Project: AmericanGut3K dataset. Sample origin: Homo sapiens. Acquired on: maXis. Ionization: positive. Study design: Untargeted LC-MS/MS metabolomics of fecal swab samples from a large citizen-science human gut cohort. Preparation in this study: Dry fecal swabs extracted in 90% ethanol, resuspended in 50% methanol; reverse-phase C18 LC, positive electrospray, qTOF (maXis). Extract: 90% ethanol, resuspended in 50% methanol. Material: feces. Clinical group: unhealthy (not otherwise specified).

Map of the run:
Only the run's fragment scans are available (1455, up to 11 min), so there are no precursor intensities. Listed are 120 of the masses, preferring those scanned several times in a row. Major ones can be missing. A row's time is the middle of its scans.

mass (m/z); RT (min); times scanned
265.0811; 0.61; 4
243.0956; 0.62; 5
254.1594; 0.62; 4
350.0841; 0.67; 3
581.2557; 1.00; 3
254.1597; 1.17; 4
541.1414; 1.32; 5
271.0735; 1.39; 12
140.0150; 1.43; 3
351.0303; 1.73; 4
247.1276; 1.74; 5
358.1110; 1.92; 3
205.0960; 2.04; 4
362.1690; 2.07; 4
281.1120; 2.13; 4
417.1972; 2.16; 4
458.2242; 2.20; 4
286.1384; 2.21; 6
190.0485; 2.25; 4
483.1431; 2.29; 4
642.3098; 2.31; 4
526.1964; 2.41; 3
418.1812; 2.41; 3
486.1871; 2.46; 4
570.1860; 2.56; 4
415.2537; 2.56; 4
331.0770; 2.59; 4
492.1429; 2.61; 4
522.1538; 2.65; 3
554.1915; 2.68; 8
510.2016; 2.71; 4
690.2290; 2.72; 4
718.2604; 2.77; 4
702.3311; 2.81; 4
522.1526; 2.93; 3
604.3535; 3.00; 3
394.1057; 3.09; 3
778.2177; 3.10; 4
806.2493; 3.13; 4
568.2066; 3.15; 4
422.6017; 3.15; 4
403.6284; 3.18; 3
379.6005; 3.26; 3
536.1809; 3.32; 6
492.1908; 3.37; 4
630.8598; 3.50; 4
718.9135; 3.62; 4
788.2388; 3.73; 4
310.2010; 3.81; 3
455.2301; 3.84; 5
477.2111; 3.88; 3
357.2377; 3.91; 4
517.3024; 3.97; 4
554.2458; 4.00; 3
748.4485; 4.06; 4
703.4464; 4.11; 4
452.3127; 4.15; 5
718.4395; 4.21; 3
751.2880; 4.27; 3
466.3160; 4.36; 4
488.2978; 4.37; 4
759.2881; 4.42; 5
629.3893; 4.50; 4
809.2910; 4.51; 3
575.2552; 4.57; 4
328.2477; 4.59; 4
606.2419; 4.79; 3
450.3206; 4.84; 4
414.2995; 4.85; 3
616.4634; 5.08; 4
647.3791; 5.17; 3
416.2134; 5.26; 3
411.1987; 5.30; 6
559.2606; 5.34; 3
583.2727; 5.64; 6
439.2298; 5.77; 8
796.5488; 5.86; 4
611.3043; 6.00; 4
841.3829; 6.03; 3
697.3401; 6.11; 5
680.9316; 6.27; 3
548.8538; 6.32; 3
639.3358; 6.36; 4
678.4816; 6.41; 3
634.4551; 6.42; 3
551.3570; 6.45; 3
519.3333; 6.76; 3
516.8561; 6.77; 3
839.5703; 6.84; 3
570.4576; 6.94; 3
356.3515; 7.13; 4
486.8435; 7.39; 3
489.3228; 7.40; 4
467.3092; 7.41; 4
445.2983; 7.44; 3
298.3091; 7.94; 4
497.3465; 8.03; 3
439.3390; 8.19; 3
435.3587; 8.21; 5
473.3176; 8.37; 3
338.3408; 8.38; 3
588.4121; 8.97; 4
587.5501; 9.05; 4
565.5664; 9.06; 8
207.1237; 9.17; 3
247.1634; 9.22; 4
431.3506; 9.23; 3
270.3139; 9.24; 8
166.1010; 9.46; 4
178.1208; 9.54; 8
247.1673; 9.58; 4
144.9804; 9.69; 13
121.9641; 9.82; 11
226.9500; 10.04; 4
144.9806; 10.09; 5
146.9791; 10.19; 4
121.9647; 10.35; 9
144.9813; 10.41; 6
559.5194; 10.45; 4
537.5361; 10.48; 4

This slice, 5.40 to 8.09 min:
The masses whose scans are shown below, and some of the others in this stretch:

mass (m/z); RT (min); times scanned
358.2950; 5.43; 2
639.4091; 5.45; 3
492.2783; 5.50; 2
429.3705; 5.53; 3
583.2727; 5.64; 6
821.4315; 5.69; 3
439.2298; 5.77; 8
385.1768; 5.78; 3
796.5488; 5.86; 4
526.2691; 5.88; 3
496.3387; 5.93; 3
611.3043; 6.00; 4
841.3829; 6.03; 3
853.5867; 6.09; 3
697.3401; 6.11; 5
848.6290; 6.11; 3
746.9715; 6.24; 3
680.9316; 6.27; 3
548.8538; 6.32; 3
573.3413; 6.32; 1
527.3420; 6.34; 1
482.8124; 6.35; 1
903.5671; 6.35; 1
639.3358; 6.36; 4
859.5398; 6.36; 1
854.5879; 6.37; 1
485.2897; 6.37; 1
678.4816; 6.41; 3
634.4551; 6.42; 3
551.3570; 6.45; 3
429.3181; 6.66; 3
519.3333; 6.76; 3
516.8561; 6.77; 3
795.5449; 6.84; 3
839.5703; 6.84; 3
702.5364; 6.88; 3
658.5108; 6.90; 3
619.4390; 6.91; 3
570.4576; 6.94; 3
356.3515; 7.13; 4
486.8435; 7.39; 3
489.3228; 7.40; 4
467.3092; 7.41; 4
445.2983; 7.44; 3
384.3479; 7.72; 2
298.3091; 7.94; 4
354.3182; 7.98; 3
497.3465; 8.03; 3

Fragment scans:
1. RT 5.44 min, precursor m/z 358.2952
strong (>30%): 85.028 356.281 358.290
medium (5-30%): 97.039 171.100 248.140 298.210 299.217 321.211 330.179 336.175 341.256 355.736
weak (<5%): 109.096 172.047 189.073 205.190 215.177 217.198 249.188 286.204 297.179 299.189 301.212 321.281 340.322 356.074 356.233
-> By mass alone: 85.028 C4H5O2+. Ranked ion formulas (unconfirmed): C20H40NO4+ 0.48. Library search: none.

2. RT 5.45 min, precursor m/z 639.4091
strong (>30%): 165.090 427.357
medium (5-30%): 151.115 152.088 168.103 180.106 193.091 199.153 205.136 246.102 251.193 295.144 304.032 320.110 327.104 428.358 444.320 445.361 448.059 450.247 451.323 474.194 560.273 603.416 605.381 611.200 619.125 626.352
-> Best ion formula, uncertain: C35H59O10+. (p = 0.86).
Annotated peaks:
427.357 C29H47O2+
165.090 C10H13O2+

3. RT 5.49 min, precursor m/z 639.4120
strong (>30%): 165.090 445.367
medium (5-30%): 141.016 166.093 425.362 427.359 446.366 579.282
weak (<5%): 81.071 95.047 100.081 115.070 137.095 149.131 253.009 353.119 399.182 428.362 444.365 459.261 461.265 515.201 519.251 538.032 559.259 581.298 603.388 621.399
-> Best ion formula, uncertain: C35H59O10+. (p = 0.65).
Annotated peaks:
621.399 C35H57O9+ loss of H2O
445.367 C29H49O3+
427.359 C29H47O2+
425.362 C26H49O4+
165.090 C10H13O2+

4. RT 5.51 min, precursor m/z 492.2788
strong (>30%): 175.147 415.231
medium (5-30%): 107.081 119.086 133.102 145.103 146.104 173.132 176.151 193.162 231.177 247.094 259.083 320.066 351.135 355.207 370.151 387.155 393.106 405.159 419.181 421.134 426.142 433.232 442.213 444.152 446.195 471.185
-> Likely formula C23H38O10 ([M+NH4]+, ion C23H42NO10+). A better scan would help confirm this. (p = 0.87).
Annotated peaks:
415.231 C21H35O8+ loss of C2H7NO2
247.094 C14H15O4+
175.147 C13H19+
173.132 C13H17+
119.086 C9H11+

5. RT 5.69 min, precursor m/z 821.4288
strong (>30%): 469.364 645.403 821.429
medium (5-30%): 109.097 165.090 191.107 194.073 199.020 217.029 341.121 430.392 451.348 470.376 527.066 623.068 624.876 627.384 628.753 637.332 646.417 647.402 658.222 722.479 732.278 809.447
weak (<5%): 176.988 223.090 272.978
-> Best ion formula, uncertain: C41H66NaO15+. (p = 0.61).
Annotated peaks:
821.429 precursor
647.402 C33H59O12+
627.384 C35H56NaO8+
470.376 C31H50O3+•
199.020 C6H8NaO6+
194.073 C14H10O+•
191.107 C12H15O2+
165.090 C10H13O2+

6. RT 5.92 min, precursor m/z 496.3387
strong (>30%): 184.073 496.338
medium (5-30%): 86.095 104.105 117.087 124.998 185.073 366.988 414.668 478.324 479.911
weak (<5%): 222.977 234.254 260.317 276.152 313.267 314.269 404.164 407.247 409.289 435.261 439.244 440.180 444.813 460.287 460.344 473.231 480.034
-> Ion formula C24H51NO7P+; adduct and structure open. (p = 1.00).
Annotated peaks:
496.338 precursor
184.073 C5H15NO4P+

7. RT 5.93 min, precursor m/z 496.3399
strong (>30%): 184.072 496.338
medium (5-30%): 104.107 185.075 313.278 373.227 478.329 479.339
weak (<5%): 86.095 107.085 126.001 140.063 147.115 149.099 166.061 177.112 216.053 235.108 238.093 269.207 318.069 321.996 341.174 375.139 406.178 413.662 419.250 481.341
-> Lipid: LPC 16:0 (C24H50NO7P, [M+H]+).
Annotated peaks:
496.338 precursor
478.329 C24H49NO6P+ loss of H2O
104.107 C5H14NO+

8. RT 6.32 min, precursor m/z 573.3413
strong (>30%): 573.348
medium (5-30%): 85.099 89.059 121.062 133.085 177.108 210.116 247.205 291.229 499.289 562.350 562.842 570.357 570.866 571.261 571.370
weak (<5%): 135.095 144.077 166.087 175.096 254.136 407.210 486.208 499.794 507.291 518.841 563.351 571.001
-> By mass alone: 166.087 C9H12NO2+, 89.059 C4H9O2+. Often a marker: 89.059 (polyethylene glycol unit); isomers are possible. Formula: undetermined. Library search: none.

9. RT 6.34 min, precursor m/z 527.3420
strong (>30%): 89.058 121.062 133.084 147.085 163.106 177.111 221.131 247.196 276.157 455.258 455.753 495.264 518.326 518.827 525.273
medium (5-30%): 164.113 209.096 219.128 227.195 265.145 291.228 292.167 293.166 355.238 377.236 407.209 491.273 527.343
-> Best ion formula, uncertain: C25H51O11+. A better scan would help confirm this. Much of the strong signal is not assigned to this ion.

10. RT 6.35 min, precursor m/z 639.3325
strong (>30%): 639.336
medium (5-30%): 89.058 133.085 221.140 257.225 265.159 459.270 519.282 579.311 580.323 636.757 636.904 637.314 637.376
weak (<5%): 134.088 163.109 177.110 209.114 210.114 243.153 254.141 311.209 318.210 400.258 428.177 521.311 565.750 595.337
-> Best ion formula, uncertain: C31H52NaO12+. A better scan would help confirm this.

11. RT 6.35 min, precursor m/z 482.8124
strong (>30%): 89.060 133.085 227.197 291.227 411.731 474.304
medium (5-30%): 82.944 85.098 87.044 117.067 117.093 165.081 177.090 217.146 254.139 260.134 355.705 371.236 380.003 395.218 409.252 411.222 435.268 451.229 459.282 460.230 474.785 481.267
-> By mass alone: 89.060 C4H9O2+, 87.044 C4H7O2+. Often a marker: 89.060 (polyethylene glycol unit); isomers are possible. Formula: undetermined. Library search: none.

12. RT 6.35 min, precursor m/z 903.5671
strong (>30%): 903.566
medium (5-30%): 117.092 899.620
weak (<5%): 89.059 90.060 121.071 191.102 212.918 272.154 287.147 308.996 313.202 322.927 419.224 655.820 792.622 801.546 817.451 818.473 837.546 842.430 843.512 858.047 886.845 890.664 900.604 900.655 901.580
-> Best ion formula, uncertain: C45H84NaO16+. Another ion of the same compound would help confirm this.

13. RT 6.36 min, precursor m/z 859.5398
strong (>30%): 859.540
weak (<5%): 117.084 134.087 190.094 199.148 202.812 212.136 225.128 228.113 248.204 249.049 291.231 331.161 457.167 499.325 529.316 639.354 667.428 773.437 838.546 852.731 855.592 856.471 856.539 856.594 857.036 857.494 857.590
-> Best ion formula, uncertain: C43H80NaO15+. A better scan would help confirm this.

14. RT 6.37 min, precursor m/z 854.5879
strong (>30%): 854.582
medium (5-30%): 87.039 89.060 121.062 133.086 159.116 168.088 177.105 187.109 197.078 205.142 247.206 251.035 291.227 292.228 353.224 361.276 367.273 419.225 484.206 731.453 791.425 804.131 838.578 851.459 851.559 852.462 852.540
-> Best ion formula, uncertain: C43H84NO15+. A better scan would help confirm this.

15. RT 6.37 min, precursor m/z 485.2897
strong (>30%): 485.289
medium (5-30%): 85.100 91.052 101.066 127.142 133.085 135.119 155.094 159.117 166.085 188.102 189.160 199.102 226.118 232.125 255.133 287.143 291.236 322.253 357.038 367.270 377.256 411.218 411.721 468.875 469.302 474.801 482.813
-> Best ion formula, uncertain: C29H41O6+. This spectrum alone may not be enough to confirm it.

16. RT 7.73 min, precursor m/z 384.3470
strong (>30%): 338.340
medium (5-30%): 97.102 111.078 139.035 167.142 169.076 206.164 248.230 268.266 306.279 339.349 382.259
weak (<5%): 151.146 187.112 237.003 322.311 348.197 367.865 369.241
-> Ion formula C23H46NO3+; adduct and structure open. (p = 0.99).
Annotated peaks:
338.340 C22H44NO+ loss of CH2O2
322.311 C21H40NO+ loss of C2H6O2
306.279 C20H36NO+
167.142 C11H19O+
97.102 C7H13+

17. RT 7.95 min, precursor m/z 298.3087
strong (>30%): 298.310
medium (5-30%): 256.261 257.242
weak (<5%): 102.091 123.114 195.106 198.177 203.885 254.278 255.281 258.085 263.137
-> Ion formula C19H40NO+; adduct and structure open. A better scan would help confirm this.

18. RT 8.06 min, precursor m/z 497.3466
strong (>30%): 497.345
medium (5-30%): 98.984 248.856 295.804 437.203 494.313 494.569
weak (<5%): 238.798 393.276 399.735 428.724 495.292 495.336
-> Best ion formula, uncertain: C28H49O7+. A better scan would help confirm this.

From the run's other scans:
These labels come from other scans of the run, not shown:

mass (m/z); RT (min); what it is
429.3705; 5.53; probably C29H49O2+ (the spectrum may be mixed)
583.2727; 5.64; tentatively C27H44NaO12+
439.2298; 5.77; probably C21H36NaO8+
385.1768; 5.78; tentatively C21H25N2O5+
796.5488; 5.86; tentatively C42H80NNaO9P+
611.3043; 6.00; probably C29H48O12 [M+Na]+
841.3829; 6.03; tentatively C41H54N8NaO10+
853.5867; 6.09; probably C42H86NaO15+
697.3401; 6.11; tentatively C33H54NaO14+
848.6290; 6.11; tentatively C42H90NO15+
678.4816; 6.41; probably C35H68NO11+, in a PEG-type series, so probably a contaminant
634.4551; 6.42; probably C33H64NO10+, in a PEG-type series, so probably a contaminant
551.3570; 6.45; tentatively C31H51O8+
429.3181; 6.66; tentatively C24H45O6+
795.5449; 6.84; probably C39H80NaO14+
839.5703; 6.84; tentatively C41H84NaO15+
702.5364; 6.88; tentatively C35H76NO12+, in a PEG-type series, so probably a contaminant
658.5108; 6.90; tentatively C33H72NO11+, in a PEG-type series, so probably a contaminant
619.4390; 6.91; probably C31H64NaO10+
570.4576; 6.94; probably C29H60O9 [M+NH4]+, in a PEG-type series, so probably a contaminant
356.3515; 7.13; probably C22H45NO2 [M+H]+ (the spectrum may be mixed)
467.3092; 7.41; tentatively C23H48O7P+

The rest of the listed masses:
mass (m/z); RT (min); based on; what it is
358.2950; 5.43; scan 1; unknown
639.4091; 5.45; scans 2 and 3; tentatively C35H59O10+
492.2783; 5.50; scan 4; probably C23H38O10 [M+NH4]+
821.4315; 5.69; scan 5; tentatively C41H66NaO15+
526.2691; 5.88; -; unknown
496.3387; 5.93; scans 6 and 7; LPC 16:0, C24H50NO7P [M+H]+
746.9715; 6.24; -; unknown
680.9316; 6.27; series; probably a PEG-type polymer or detergent, one of a series 44.026 Da apart in neutral mass
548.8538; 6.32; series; probably a PEG-type polymer or detergent, one of a series 44.026 Da apart in neutral mass
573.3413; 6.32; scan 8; unknown
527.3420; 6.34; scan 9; tentatively C25H51O11+ (the spectrum may be mixed)
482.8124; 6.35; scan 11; unknown
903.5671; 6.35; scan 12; tentatively C45H84NaO16+, in a PEG-type series, so probably a contaminant
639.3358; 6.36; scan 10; tentatively C31H52NaO12+
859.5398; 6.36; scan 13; tentatively C43H80NaO15+, in a PEG-type series, so probably a contaminant
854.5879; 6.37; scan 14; tentatively C43H84NO15+
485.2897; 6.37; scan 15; tentatively C29H41O6+
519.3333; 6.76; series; probably a PEG-type polymer or detergent, one of a series 44.026 Da apart in neutral mass
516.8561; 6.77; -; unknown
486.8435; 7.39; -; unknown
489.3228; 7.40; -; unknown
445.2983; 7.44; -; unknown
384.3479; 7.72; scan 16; C23H46NO3+
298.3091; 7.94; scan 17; probably C19H40NO+
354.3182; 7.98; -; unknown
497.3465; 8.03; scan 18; tentatively C28H49O7+